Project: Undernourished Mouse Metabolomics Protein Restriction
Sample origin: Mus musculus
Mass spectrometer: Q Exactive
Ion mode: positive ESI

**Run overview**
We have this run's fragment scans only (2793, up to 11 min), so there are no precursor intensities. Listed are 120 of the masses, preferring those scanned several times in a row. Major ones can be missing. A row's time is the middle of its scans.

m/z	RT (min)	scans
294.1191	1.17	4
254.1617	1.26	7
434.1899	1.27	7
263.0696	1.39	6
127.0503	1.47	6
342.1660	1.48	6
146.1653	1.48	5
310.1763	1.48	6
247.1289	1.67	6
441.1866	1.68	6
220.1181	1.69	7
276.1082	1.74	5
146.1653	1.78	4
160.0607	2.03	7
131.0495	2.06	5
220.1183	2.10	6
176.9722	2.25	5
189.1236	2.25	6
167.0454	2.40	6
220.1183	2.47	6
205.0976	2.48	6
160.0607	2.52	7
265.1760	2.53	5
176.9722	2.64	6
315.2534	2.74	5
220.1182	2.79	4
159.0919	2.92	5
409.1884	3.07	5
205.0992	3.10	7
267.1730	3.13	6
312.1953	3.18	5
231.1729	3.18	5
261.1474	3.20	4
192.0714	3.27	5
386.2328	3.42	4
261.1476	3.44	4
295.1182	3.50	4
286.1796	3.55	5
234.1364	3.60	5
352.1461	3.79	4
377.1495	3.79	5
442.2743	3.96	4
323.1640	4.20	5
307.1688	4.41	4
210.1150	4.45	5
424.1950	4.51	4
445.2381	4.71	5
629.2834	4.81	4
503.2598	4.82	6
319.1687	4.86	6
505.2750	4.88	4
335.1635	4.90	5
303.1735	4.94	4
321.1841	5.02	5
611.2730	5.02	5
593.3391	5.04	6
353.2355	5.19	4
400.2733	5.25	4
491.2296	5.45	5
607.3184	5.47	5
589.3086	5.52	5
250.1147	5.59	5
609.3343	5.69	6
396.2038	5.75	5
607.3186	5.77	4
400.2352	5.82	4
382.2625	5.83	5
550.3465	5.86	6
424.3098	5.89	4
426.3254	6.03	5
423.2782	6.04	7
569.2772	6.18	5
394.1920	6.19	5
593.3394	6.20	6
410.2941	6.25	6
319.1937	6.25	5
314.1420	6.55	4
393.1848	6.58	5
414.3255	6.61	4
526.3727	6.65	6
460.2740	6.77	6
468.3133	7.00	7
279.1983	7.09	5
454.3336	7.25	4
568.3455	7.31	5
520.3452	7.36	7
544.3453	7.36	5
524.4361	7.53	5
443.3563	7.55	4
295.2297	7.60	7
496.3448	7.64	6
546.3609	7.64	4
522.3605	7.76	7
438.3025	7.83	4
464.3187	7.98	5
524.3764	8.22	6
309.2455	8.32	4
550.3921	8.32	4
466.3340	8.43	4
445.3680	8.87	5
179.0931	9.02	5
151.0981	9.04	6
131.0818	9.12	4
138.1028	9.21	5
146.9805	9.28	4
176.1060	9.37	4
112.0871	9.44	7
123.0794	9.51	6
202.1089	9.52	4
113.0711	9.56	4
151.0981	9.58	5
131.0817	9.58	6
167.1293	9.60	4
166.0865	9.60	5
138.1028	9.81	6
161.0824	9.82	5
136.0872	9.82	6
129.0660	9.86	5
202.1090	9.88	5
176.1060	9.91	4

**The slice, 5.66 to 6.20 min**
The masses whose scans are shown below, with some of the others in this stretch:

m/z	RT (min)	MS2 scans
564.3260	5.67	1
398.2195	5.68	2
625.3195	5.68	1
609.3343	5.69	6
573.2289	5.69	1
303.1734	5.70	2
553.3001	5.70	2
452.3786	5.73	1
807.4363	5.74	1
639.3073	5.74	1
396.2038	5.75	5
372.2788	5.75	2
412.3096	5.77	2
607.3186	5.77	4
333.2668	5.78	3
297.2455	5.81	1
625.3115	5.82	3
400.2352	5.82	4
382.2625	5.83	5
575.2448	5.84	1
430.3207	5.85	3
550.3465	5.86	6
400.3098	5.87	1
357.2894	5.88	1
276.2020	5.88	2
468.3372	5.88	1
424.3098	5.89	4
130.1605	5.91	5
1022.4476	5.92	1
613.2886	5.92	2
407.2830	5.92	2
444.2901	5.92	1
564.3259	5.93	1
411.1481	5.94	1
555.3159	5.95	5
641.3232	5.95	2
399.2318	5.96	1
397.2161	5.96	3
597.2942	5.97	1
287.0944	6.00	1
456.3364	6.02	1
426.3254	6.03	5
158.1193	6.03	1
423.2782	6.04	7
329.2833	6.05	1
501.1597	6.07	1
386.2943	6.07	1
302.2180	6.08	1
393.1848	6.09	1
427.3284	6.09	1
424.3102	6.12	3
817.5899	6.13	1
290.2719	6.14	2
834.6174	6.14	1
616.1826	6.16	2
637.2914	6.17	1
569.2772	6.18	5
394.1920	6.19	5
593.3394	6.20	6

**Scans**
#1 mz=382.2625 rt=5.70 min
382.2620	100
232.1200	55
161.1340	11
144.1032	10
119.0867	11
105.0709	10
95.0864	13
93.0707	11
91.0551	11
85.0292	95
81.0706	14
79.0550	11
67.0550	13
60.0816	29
[M+H]+ of CAR 14:3;O, C21H35NO5 (rule-based lipid annotation).
Fragment ions: 60.0816 = C3H10N+; 67.0550 = C5H7+; 79.0550 = C6H7+; 81.0706 = C6H9+; 85.0292 = C4H5O2+; 91.0551 = C7H7+; 93.0707 = C7H9+; 95.0864 = C7H11+; 105.0709 = C8H9+; 119.0867 = C9H11+; 144.1032 = C7H14NO2+; 161.1340 = C12H17+; 232.1200 = C10H18NO5+; 382.2620 = C21H36NO5+ precursor

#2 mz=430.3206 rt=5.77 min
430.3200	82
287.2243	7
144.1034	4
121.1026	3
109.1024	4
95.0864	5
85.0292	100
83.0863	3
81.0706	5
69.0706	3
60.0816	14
Fragments are those of a acylcarnitine. Mass fits CAR 16:1;O2, C23H43NO6, as [M+H]+.
Fragment ions: 60.0816 = C3H10N+; 81.0706 = C6H9+; 85.0292 = C4H5O2+; 95.0864 = C7H11+; 144.1034 = C7H14NO2+; 287.2243 = C16H31O4+; 430.3200 = C23H44NO6+ precursor

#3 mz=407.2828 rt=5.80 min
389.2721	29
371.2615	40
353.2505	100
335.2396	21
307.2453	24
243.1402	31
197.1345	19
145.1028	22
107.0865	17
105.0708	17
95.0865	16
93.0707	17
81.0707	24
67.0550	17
3-alpha-7-beta-12-keto, C24H38O5, [M+H]+, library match (level 2). SMILES CC(CCC(=O)O)C1CCC2C3C(O)CC4CC(O)CCC4(C)C3CC(=O)C12C A positional isomer or stereoisomer could give the same spectrum. Class: Lipids and lipid-like molecules / Steroids and steroid derivatives.
Fragment ions: 81.0707 = C6H9+; 93.0707 = C7H9+; 95.0865 = C7H11+; 105.0708 = C8H9+; 107.0865 = C8H11+; 145.1028 = C11H13+; 197.1345 = C15H17+; 307.2453 = C23H31+; 335.2396 = C24H31O+; 353.2505 = C24H33O2+ loss of 3 H2O; 371.2615 = C24H35O3+ loss of 2 H2O; 389.2721 = C24H37O4+ loss of H2O

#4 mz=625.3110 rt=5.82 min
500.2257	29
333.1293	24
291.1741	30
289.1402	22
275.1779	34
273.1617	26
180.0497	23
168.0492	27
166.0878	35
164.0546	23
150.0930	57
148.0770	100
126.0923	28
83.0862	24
Ion C33H45N4O6S+, likely [M+H]+ of C33H44N4O6S; structure open. (p = 0.75). Class: Tetrapyrroles and derivatives.
Fragment ions: 83.0862 = C6H11+; 126.0923 = C7H12NO+; 148.0770 = C9H10NO+; 150.0930 = C9H12NO+; 164.0546 = C9H10NS+; 166.0878 = C9H12NO2+; 168.0492 = C8H10NOS+; 180.0497 = C9H10NOS+; 273.1617 = C16H21N2O2+; 275.1779 = C16H23N2O2+

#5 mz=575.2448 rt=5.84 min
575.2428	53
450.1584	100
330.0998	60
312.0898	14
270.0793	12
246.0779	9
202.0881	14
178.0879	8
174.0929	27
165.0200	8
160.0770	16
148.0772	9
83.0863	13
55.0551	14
By mass alone: 83.0863 C6H11+, 55.0551 C4H7+.

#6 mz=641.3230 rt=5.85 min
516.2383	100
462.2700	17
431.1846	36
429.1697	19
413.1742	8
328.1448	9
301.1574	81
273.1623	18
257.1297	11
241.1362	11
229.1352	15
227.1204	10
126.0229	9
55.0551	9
Tentative composition C33H45N4O9+. This ion alone may not settle the call. (p = 0.53).
Fragment ions: 55.0551 = C4H7+; 227.1204 = C14H15N2O+; 229.1352 = C14H17N2O+; 241.1362 = C15H17N2O+; 257.1297 = C15H17N2O2+; 273.1623 = C16H21N2O2+; 301.1574 = C17H21N2O3+; 429.1697 = C22H25N2O7+

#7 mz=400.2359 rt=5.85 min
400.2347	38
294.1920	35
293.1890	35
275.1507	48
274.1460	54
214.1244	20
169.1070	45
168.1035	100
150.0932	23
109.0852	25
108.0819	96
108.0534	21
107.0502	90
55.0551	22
By mass alone: 108.0819 C7H10N+, 55.0551 C4H7+. Formula candidates: C20H34NO7+ 0.46.

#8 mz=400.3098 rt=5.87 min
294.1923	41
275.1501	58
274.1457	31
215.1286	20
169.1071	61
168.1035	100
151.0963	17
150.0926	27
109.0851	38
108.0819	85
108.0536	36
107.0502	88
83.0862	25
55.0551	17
By mass alone: 108.0819 C7H10N+, 83.0862 C6H11+, 55.0551 C4H7+. Formula candidates: C22H42NO5+ 0.09.

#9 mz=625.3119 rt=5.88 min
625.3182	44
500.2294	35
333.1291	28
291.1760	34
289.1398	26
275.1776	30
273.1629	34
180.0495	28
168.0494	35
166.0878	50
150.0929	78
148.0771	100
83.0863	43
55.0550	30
Ion C33H45N4O6S+, likely [M+H]+ of C33H44N4O6S; structure open. (p = 0.74). Class: Tetrapyrroles and derivatives.
Fragment ions: 55.0550 = C4H7+; 83.0863 = C6H11+; 148.0771 = C9H10NO+; 150.0929 = C9H12NO+; 166.0878 = C9H12NO2+; 168.0494 = C8H10NOS+; 180.0495 = C9H10NOS+; 273.1629 = C16H21N2O2+; 275.1776 = C16H23N2O2+; 625.3182 = C33H45N4O6S+ precursor

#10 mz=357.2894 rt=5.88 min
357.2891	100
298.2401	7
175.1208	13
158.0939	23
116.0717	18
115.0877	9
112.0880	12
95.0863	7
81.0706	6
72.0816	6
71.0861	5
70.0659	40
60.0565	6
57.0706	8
Neutral formula C18H36N4O3 ([M+H]+); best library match Arg-C12:0, SMILES C(CCCN=C(N)N)(NC(=O)CCCCCCCCCCC)C(=O)O. Chain, branch and double-bond positions are not determined. (Organic acids and derivatives > Carboxylic acids and derivatives).
Fragment ions: 57.0706 = C4H9+; 70.0659 = C4H8N+; 71.0861 = C5H11+; 72.0816 = C4H10N+; 81.0706 = C6H9+; 95.0863 = C7H11+; 112.0880 = C5H10N3+; 115.0877 = C5H11N2O+; 116.0717 = C5H10NO2+; 158.0939 = C6H12N3O2+; 175.1208 = C6H15N4O2+; 298.2401 = C17H32NO3+ loss of CH5N3; 357.2891 = C18H37N4O3+ precursor

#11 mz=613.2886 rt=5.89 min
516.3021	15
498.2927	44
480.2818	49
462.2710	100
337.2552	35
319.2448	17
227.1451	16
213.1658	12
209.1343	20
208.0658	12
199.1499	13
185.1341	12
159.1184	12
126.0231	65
[M+NH4]+ of C26H45NO10S2; a weak lead is 3-Sulfocholyltaurine, CC(CCC(=O)NCCS(=O)(=O)O)C1CCC2C3C(O)CC4CC(OS(=O)(=O)O)CCC4(C)C3CC(O)C12C or something close to it. (p = 0.52). Class: Steroids and steroid derivatives.
Possible structures for C26H45NO10S2 [M+NH4]+ (probability): 3-Sulfocholyltaurine, CC(CCC(=O)NCCS(=O)(=O)O)C1CCC2C3C(O)CC4CC(OS(=O)(=O)O)CCC4(C)C3CC(O)C12C: 26%; CC(CCC(=O)NCCS(=O)(=O)O)C1CCC2C3C(OS(=O)(=O)O)CC4CC(O)CCC4(C)C3CC(O)C12C: 16%; none of these: 58%
Fragment ions: 126.0231 = C2H8NO3S+; 159.1184 = C12H15+; 185.1341 = C14H17+; 199.1499 = C15H19+; 208.0658 = C7H14NO4S+; 213.1658 = C16H21+; 227.1451 = C16H19O+; 498.2927 = C23H48NO6S2+; 516.3021 = C26H46NO7S+ loss of H3NO3S

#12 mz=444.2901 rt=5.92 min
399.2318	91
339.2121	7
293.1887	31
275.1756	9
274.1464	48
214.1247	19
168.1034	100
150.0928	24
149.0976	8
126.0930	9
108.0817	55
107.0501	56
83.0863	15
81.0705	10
Tentative composition C25H38N3O4+. (p = 0.57).
Fragment ions: 81.0705 = C6H9+; 83.0863 = C6H11+; 107.0501 = C7H7O+; 108.0817 = C7H10N+; 126.0930 = C7H12NO+; 149.0976 = C10H13O+; 150.0928 = C9H12NO+; 168.1034 = C9H14NO2+; 214.1247 = C14H16NO+; 274.1464 = C16H20NO3+; 275.1756 = C16H23N2O2+; 293.1887 = C16H25N2O3+; 339.2121 = C21H27N2O2+; 399.2318 = C23H31N2O4+ loss of C2H7N

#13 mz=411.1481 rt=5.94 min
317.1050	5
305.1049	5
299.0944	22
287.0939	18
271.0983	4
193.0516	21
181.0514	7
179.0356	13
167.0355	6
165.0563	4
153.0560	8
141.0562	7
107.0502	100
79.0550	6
Ion C23H23O7+, likely [M+H]+ of C23H22O7; structure open. (p = 0.99). Class: Diarylheptanoids.
Fragment ions: 79.0550 = C6H7+; 107.0502 = C7H7O+; 141.0562 = C7H9O3+; 153.0560 = C8H9O3+; 165.0563 = C9H9O3+; 167.0355 = C8H7O4+; 179.0356 = C9H7O4+; 181.0514 = C9H9O4+; 193.0516 = C10H9O4+; 271.0983 = C16H15O4+; 287.0939 = C16H15O5+; 299.0944 = C17H15O5+; 305.1049 = C16H17O6+; 317.1050 = C17H17O6+ loss of C6H6O

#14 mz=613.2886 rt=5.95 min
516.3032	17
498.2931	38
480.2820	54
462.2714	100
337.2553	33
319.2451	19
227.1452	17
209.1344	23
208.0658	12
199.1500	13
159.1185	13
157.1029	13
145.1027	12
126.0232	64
[M+NH4]+ of C26H45NO10S2; a weak lead is 3-Sulfocholyltaurine, CC(CCC(=O)NCCS(=O)(=O)O)C1CCC2C3C(O)CC4CC(OS(=O)(=O)O)CCC4(C)C3CC(O)C12C or something close to it. (p = 0.52). Class: Steroids and steroid derivatives.
Possible structures for C26H45NO10S2 [M+NH4]+ (probability): 3-Sulfocholyltaurine, CC(CCC(=O)NCCS(=O)(=O)O)C1CCC2C3C(O)CC4CC(OS(=O)(=O)O)CCC4(C)C3CC(O)C12C: 26%; CC(CCC(=O)NCCS(=O)(=O)O)C1CCC2C3C(OS(=O)(=O)O)CC4CC(O)CCC4(C)C3CC(O)C12C: 16%; none of these: 58%
Fragment ions: 126.0232 = C2H8NO3S+; 145.1027 = C11H13+; 157.1029 = C12H13+; 159.1185 = C12H15+; 199.1500 = C15H19+; 208.0658 = C7H14NO4S+; 227.1452 = C16H19O+; 498.2931 = C23H48NO6S2+; 516.3032 = C26H46NO7S+ loss of H3NO3S

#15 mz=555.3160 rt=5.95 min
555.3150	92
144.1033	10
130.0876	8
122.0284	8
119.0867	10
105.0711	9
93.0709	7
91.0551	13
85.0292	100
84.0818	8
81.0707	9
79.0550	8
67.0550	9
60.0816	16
By mass alone: 119.0867 C9H11+, 105.0711 C8H9+, 93.0709 C7H9+, 91.0551 C7H7+, 85.0292 C4H5O2+, 84.0818 C5H10N+, 81.0707 C6H9+, 79.0550 C6H7+, 67.0550 C5H7+, 60.0816 C3H10N+. Commonly read as 85.0292 (the acylcarnitine marker), though other structures fit.

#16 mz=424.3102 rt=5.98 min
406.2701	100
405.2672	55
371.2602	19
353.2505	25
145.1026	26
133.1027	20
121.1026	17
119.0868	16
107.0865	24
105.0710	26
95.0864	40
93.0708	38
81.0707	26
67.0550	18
Appears at about the same time as scan 3, and together they fit one molecule, C24H38O5, as [M+H]+ there and [M+NH4]+ here. The ion is then C24H42NO5+.
Possible structures for C24H38O5 [M+NH4]+ (probability): 3-Dehydrocholic acid, CC(CCC(=O)O)C1CCC2C3C(O)CC4CC(=O)CCC4(C)C3CC(O)C12C: 17%; none of these: 83%
Fragment ions: 67.0550 = C5H7+; 81.0707 = C6H9+; 93.0708 = C7H9+; 95.0864 = C7H11+; 105.0710 = C8H9+; 107.0865 = C8H11+; 119.0868 = C9H11+; 121.1026 = C9H13+; 133.1027 = C10H13+; 145.1026 = C11H13+; 353.2505 = C24H33O2+; 371.2602 = C24H35O3+ loss of 2 H2O + NH3

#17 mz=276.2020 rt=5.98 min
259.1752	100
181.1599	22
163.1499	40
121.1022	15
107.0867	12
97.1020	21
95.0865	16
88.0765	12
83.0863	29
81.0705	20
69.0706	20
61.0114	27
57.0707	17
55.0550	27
Tentative composition C14H30NO2S+. This scan alone may not settle the call. (p = 0.74).
Possible structures for C14H26O2S [M+NH4]+ (probability): CCCCCCCCCC1CC(=O)OCCS1 (in silico): 10%; none of these: 90%
Fragment ions: 55.0550 = C4H7+; 57.0707 = C4H9+; 61.0114 = C2H5S+; 69.0706 = C5H9+; 81.0705 = C6H9+; 83.0863 = C6H11+; 95.0865 = C7H11+; 97.1020 = C7H13+; 107.0867 = C8H11+; 121.1022 = C9H13+; 163.1499 = C12H19+; 181.1599 = C12H21O+; 259.1752 = C14H27O2S+ loss of NH3

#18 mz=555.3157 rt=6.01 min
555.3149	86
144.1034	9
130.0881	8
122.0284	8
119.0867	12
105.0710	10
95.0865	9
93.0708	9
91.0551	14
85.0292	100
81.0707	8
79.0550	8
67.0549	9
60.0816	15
By mass alone: 119.0867 C9H11+, 105.0710 C8H9+, 95.0865 C7H11+, 93.0708 C7H9+, 91.0551 C7H7+, 85.0292 C4H5O2+, 81.0707 C6H9+, 79.0550 C6H7+, 67.0549 C5H7+, 60.0816 C3H10N+. Commonly read as 85.0292 (the acylcarnitine marker), though other structures fit.

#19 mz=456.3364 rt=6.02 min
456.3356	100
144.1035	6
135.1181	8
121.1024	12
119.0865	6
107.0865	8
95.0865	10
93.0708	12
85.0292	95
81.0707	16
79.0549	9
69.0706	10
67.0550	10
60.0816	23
Level 3: CAR 18:2;O2 | C25H45NO6 | [M+H]+. The places of the oxygens and of any double bond are not determined.
Fragment ions: 60.0816 = C3H10N+; 67.0550 = C5H7+; 69.0706 = C5H9+; 79.0549 = C6H7+; 81.0707 = C6H9+; 85.0292 = C4H5O2+; 93.0708 = C7H9+; 95.0865 = C7H11+; 107.0865 = C8H11+; 119.0865 = C9H11+; 121.1024 = C9H13+; 135.1181 = C10H15+; 144.1035 = C7H14NO2+; 456.3356 = C25H46NO6+ precursor

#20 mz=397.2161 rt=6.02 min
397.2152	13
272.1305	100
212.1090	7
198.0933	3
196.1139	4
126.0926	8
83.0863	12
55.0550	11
The ion is C23H29N2O4+. (p = 0.98).
Fragment ions: 55.0550 = C4H7+; 83.0863 = C6H11+; 126.0926 = C7H12NO+; 212.1090 = C14H14NO+; 272.1305 = C16H18NO3+; 397.2152 = C23H29N2O4+ precursor

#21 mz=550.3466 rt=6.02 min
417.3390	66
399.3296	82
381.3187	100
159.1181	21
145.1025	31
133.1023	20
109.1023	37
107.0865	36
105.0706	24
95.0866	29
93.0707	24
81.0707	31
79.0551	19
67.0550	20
[M+NH4]+ of C27H48O8S: 5b-Cyprinol sulfate, CC(CCCC(CO)COS(=O)(=O)O)C1CCC2C3C(O)CC4CC(O)CCC4(C)C3CC(O)C12C, or an isomer much like it. (p = 0.91). Class: Steroids and steroid derivatives.
Possible structures for C27H48O8S [M+NH4]+ (probability): 5b-Cyprinol sulfate, CC(CCCC(CO)COS(=O)(=O)O)C1CCC2C3C(O)CC4CC(O)CCC4(C)C3CC(O)C12C: 36%; CC(CCCC(C)(O)COS(=O)(=O)O)C1CCC2C3C(O)CC4CC(O)CCC4(C)C3CC(O)C12C: 8%; CC(COS(=O)(=O)O)C(O)CCC(C)C1CCC2C3C(O)CC4CC(O)CCC4(C)C3CC(O)C12C: 4%; none of these: 52%
Fragment ions: 67.0550 = C5H7+; 79.0551 = C6H7+; 81.0707 = C6H9+; 93.0707 = C7H9+; 95.0866 = C7H11+; 105.0706 = C8H9+; 107.0865 = C8H11+; 109.1023 = C8H13+; 133.1023 = C10H13+; 145.1025 = C11H13+; 159.1181 = C12H15+; 381.3187 = C24H45OS+; 399.3296 = C24H47O2S+

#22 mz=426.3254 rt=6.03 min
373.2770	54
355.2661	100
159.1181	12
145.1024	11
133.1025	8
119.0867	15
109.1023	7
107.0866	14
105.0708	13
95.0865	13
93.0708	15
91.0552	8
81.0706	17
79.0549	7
Putatively cholic acid (C24H40O5, [M+NH4]+): CC(CCC(=O)O)C1CCC2C3C(O)CC4CC(O)CCC4(C)C3CC(O)C12C. Belongs to Lipids and lipid-like molecules / Steroids and steroid derivatives.
Fragment ions: 79.0549 = C6H7+; 81.0706 = C6H9+; 91.0552 = C7H7+; 93.0708 = C7H9+; 95.0865 = C7H11+; 105.0708 = C8H9+; 107.0866 = C8H11+; 109.1023 = C8H13+; 119.0867 = C9H11+; 133.1025 = C10H13+; 145.1024 = C11H13+; 159.1181 = C12H15+; 355.2661 = C24H35O2+; 373.2770 = C24H37O3+ loss of 2 H2O + NH3

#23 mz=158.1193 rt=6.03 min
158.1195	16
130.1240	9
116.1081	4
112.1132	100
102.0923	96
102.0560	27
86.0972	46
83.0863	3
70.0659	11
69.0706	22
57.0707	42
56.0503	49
Ion C8H16NO2+, likely [M+H]+ of C8H15NO2; structure open. (p = 0.91).
Fragment ions: 56.0503 = C3H6N+; 57.0707 = C4H9+; 69.0706 = C5H9+ loss of C3H7NO2; 70.0659 = C4H8N+ loss of C4H8O2; 86.0972 = C5H12N+ loss of C3H4O2; 102.0560 = C4H8NO2+ loss of C4H8; 102.0923 = C5H12NO+ loss of C3H4O; 112.1132 = C7H14N+ loss of CH2O2; 116.1081 = C6H14NO+ loss of C2H2O; 130.1240 = C7H16NO+ loss of CO; 158.1195 = C8H16NO2+ precursor

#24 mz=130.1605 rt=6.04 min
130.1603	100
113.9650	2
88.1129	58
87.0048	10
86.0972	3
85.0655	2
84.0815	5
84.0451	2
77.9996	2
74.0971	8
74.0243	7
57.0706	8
The ion is C8H20N+. (p = 1.00). Class: Organonitrogen compounds.
Fragment ions: 57.0706 = C4H9+ loss of C4H11N; 74.0971 = C4H12N+ loss of C4H8; 86.0972 = C5H12N+ loss of C3H8; 88.1129 = C5H14N+ loss of C3H6; 130.1603 = C8H20N+ precursor

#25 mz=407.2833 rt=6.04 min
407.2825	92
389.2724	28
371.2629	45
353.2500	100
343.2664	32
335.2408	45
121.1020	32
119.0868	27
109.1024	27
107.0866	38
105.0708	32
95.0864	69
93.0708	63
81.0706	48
Ion C24H39O5+, likely [M+H]+ of C24H38O5; structure open. (p = 0.96). Class: Steroids and steroid derivatives.
Possible structures for C24H38O5 [M+H]+ (probability): CC(CCC(=O)O)C1CCC2C3C(=O)C(O)C4CC(O)CCC4(C)C3CCC12C: 14%; 3alpha,12beta-Dihydroxy-11-oxo-5beta-cholan-24-oic Acid, CC(CCC(=O)O)C1CCC2C3CCC4CC(O)CCC4(C)C3C(=O)C(O)C12C: 6%; 7-Ketodeoxycholic acid, CC(CCC(=O)O)C1CCC2C3C(=O)CC4CC(O)CCC4(C)C3CC(O)C12C: 4%; CC(CCC(=O)O)C1CCC2C3CCC4CC(O)CCC4(C)C3CC(=O)OC12C: 4%; none of these: 72%
Fragment ions: 81.0706 = C6H9+; 93.0708 = C7H9+; 95.0864 = C7H11+; 105.0708 = C8H9+; 107.0866 = C8H11+; 109.1024 = C8H13+; 119.0868 = C9H11+; 121.1020 = C9H13+; 335.2408 = C24H31O+; 343.2664 = C23H35O2+ loss of CH2O2 + H2O; 353.2500 = C24H33O2+ loss of 3 H2O; 371.2629 = C24H35O3+ loss of 2 H2O; 389.2724 = C24H37O4+ loss of H2O; 407.2825 = C24H39O5+ precursor

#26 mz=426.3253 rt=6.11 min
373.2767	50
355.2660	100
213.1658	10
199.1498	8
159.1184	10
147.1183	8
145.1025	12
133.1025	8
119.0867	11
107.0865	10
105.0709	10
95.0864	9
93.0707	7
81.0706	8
Neutral formula C24H40O5 ([M+NH4]+); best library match cholic acid, SMILES CC(CCC(=O)O)C1CCC2C3C(O)CC4CC(O)CCC4(C)C3CC(O)C12C. Class: Lipids and lipid-like molecules / Steroids and steroid derivatives.
Fragment ions: 81.0706 = C6H9+; 93.0707 = C7H9+; 95.0864 = C7H11+; 105.0709 = C8H9+; 107.0865 = C8H11+; 119.0867 = C9H11+; 133.1025 = C10H13+; 145.1025 = C11H13+; 147.1183 = C11H15+; 159.1184 = C12H15+; 199.1498 = C15H19+; 213.1658 = C16H21+; 355.2660 = C24H35O2+; 373.2767 = C24H37O3+ loss of 2 H2O + NH3

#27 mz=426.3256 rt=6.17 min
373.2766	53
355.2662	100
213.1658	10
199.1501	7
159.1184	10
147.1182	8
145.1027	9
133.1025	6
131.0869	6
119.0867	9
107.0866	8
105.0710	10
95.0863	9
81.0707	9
Putatively cholic acid (C24H40O5, [M+NH4]+): C(C)(CCC(=O)O)C1CCC2C3C(O)CC4CC(O)CCC4(C)C3CC(O)C12C. Class: Lipids and lipid-like molecules > Steroids and steroid derivatives.
Fragment ions: 81.0707 = C6H9+; 95.0863 = C7H11+; 105.0710 = C8H9+; 107.0866 = C8H11+; 119.0867 = C9H11+; 131.0869 = C10H11+; 133.1025 = C10H13+; 145.1027 = C11H13+; 147.1182 = C11H15+; 159.1184 = C12H15+; 199.1501 = C15H19+; 213.1658 = C16H21+; 355.2662 = C24H35O2+; 373.2766 = C24H37O3+ loss of 2 H2O + NH3

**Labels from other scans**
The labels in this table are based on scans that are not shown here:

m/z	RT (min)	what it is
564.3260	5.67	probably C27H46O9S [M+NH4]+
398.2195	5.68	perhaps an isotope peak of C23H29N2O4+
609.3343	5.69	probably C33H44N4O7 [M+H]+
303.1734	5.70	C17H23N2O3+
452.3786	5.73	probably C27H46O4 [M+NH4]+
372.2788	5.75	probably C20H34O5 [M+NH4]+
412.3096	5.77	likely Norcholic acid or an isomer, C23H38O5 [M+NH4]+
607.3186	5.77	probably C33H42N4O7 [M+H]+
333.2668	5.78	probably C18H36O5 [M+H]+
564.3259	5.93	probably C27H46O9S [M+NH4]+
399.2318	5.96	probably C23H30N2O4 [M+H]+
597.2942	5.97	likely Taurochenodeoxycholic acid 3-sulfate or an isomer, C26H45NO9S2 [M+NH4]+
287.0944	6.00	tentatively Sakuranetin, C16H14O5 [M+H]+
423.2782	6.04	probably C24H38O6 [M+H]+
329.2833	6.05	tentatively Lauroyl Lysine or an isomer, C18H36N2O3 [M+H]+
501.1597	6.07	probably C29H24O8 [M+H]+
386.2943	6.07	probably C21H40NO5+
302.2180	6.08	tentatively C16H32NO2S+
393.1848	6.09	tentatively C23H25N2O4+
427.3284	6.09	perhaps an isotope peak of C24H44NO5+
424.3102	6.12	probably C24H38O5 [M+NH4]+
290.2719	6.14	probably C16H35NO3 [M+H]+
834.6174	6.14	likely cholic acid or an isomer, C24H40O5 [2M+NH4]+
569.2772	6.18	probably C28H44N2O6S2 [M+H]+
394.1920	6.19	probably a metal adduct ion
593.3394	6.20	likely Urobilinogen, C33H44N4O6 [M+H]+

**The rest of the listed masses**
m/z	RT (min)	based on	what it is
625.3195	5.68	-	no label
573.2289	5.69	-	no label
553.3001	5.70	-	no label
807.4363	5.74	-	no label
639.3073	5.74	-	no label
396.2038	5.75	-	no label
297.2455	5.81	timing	probably [M+H-2H2O]+ of the molecule that gives 333.2668 (C18H36O5)
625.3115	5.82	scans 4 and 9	probably C33H44N4O6S [M+H]+
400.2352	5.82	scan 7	no label
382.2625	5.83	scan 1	CAR 14:3;O, C21H35NO5 [M+H]+
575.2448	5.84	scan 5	no label
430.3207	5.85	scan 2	CAR 16:1;O2, C23H43NO6 [M+H]+
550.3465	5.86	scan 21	5b-Cyprinol sulfate or an isomer, C27H48O8S [M+NH4]+
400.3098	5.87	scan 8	no label
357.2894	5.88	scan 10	putatively Arg-C12:0 or an isomer, C18H36N4O3 [M+H]+
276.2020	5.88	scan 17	tentatively C14H30NO2S+
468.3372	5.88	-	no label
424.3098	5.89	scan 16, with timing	probably [M+NH4]+ of the molecule that gives 407.2830 (putatively 3-alpha-7-beta-12-keto)
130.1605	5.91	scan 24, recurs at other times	C8H20N+ (perhaps background, or a peak's tail)
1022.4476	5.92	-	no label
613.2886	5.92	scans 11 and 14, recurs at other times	tentatively 3-Sulfocholyltaurine or an isomer, C26H45NO10S2 [M+NH4]+ (perhaps background, or a peak's tail)
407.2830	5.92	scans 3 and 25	putatively 3-alpha-7-beta-12-keto, C24H38O5 [M+H]+
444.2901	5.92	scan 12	tentatively C25H38N3O4+
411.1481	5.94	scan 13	probably C23H22O7 [M+H]+
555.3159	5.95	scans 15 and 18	no label
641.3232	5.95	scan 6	tentatively C33H45N4O9+
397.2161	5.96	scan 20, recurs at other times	C23H29N2O4+ (perhaps background, or a peak's tail)
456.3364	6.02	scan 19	CAR 18:2;O2, C25H45NO6 [M+H]+
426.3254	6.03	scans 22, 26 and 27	putatively cholic acid, C24H40O5 [M+NH4]+
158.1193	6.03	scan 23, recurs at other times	probably C8H15NO2 [M+H]+ (perhaps background, or a peak's tail)
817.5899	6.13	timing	probably [2M+H]+ of the molecule that gives 834.6174 (likely cholic acid or an isomer)
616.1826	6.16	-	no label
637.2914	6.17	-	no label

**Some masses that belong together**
- At 5.78 min, 2 masses probably come from one molecule, C18H36O5: 333.2668 [M+H]+ and 297.2455 [M+H-2H2O]+.
- At 5.92 min, 2 masses probably come from one molecule, putatively 3-alpha-7-beta-12-keto (C24H38O5): 407.2830 [M+H]+ and 424.3098 [M+NH4]+.
- At 6.14 min, 2 masses probably come from one molecule, likely cholic acid or an isomer (C24H40O5): 834.6174 [2M+NH4]+ and 817.5899 [2M+H]+.